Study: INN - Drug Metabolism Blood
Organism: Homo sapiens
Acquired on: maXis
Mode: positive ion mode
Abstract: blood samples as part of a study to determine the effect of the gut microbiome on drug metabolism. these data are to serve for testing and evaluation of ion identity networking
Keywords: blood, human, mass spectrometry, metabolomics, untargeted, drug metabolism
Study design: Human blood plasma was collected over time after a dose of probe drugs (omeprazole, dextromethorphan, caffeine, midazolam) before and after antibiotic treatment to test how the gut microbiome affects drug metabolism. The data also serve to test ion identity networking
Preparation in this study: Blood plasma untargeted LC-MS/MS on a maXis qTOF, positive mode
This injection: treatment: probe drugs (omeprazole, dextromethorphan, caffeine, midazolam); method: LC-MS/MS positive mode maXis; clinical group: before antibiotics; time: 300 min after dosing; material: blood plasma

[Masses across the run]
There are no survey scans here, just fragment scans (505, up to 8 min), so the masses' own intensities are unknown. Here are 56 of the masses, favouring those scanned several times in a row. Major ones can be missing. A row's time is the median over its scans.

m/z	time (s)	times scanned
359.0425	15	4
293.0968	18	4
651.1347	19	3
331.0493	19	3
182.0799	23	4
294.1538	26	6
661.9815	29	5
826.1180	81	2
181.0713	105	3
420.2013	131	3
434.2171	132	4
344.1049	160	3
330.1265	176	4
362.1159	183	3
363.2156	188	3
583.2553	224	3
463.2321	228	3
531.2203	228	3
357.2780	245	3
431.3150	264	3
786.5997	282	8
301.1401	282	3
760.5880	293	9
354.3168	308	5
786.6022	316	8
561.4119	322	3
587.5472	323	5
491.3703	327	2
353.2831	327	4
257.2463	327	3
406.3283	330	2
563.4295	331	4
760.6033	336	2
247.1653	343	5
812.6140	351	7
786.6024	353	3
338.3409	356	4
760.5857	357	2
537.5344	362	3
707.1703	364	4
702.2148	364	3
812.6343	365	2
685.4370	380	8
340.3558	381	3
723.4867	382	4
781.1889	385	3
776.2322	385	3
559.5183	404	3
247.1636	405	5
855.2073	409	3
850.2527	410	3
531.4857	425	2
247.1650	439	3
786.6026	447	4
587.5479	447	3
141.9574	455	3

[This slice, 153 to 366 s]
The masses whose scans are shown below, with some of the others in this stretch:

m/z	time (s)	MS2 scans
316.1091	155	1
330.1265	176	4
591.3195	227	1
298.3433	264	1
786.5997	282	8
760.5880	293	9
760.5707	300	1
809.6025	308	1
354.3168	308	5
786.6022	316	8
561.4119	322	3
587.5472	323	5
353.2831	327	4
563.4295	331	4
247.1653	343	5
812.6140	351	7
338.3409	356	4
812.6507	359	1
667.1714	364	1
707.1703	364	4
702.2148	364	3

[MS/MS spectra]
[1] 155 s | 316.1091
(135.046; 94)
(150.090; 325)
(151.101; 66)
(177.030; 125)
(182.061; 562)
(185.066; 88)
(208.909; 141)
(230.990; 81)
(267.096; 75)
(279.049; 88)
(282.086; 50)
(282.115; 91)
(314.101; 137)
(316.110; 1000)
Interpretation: C16H18N3O2S+; most likely C16H17N3O2S as [M+H]+. No structure assigned. This scan alone may not settle the call.
Fragment ions:
- m/z 135.046 C5H11O2S+
- m/z 150.090 C9H12NO+
- m/z 182.061 C12H8NO+
- m/z 316.110 C16H18N3O2S+ precursor
Ranked candidates for C16H17N3O2S [M+H]+:
- 32% Omeprazole 4-desmethylthioether, COc1ccc2nc(SCc3[nH]cc(C)c(=O)c3C)[nH]c2c1
- 4% COc1ccc2nc(SCc3ncc(CO)cc3C)[nH]c2c1 (in silico)
- 3% COc1ccc2nc(S(=O)Cc3ncc(C)cc3C)[nH]c2c1
- 61% none of these

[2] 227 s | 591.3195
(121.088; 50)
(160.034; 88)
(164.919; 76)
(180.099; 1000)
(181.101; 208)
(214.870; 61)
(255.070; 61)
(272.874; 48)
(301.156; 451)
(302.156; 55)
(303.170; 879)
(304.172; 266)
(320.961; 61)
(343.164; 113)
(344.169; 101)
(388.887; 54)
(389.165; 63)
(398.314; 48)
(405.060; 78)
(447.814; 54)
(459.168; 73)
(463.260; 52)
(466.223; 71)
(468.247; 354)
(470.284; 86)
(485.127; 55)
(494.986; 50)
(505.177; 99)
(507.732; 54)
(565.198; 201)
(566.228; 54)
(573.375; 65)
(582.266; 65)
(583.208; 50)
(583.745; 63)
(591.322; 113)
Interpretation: Tentative composition C30H48NaO10+. This scan alone may not settle the call.
Fragment ions:
- m/z 121.088 C5H13O3+
- m/z 255.070 C8H15O9+

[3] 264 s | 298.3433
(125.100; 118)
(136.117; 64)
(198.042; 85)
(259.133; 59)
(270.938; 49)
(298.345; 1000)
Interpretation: Tentative composition C20H44N+. This scan alone may not settle the call.

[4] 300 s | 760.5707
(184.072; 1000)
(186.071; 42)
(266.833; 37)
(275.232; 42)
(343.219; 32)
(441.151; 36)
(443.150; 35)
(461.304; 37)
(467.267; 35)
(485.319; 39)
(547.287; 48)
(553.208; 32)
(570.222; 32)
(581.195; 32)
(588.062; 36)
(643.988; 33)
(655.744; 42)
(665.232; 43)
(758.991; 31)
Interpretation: Probably PC 34:2, C42H80NO8P, as [M+H]+. The selected precursor is its M+2 isotope peak.

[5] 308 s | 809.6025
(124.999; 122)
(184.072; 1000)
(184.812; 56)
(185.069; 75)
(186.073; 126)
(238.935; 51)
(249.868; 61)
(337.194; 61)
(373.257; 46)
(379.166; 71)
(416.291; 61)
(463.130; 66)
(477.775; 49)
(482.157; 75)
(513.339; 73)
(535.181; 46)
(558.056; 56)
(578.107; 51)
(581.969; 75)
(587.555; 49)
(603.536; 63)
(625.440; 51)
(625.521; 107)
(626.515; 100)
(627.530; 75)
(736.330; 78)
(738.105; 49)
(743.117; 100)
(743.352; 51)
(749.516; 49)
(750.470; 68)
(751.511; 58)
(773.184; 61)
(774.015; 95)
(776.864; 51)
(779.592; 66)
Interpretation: Probably PC 34:1;O2, C42H82NO10P, as [M+NH4]+.
Fragment ions:
- m/z 184.072 C5H15NO4P+
- m/z 625.440 C32H66O9P+
- m/z 779.592 C41H84N2O9P+ (CH2O lost)

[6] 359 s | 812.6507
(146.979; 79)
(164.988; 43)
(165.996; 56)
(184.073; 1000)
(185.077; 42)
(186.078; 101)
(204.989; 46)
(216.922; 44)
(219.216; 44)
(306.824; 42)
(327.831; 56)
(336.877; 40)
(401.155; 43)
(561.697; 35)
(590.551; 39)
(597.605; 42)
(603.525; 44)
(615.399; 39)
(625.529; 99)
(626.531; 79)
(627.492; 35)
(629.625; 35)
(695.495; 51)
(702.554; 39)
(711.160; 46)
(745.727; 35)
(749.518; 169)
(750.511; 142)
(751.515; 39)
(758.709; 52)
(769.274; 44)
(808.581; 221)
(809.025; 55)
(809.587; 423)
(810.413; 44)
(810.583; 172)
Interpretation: Tentative composition C47H89NO7P+. The selected precursor is its M+2 isotope peak.

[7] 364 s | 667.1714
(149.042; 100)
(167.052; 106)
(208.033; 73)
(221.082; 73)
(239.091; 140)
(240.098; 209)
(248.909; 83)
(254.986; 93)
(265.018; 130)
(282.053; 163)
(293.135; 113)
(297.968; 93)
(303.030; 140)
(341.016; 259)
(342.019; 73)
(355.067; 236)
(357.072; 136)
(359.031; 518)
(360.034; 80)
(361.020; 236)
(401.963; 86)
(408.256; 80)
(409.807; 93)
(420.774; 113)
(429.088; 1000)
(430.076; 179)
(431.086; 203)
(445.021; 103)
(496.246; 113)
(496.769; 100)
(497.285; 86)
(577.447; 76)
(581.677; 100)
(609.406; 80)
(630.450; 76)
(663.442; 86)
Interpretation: Reads as siloxane background ion. This scan alone may not settle the call.

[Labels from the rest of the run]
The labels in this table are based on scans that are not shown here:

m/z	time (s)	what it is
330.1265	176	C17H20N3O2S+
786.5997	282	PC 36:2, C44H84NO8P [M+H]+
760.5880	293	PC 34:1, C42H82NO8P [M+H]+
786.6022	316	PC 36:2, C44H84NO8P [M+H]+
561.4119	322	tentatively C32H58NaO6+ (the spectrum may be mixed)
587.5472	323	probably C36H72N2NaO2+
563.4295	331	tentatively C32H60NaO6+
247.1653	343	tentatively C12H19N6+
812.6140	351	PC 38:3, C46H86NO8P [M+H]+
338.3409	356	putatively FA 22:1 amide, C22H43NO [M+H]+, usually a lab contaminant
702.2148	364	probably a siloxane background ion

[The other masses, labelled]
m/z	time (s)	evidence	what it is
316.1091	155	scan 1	probably C16H17N3O2S [M+H]+
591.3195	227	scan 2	tentatively C30H48NaO10+
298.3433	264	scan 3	tentatively C20H44N+
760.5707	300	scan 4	perhaps an isotope peak of C42H81NO8P+
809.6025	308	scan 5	likely PC 34:1;O2, C42H82NO10P [M+NH4]+
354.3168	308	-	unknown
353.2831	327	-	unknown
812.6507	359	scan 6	perhaps an isotope peak of C47H89NO7P+
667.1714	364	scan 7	probably a siloxane background ion
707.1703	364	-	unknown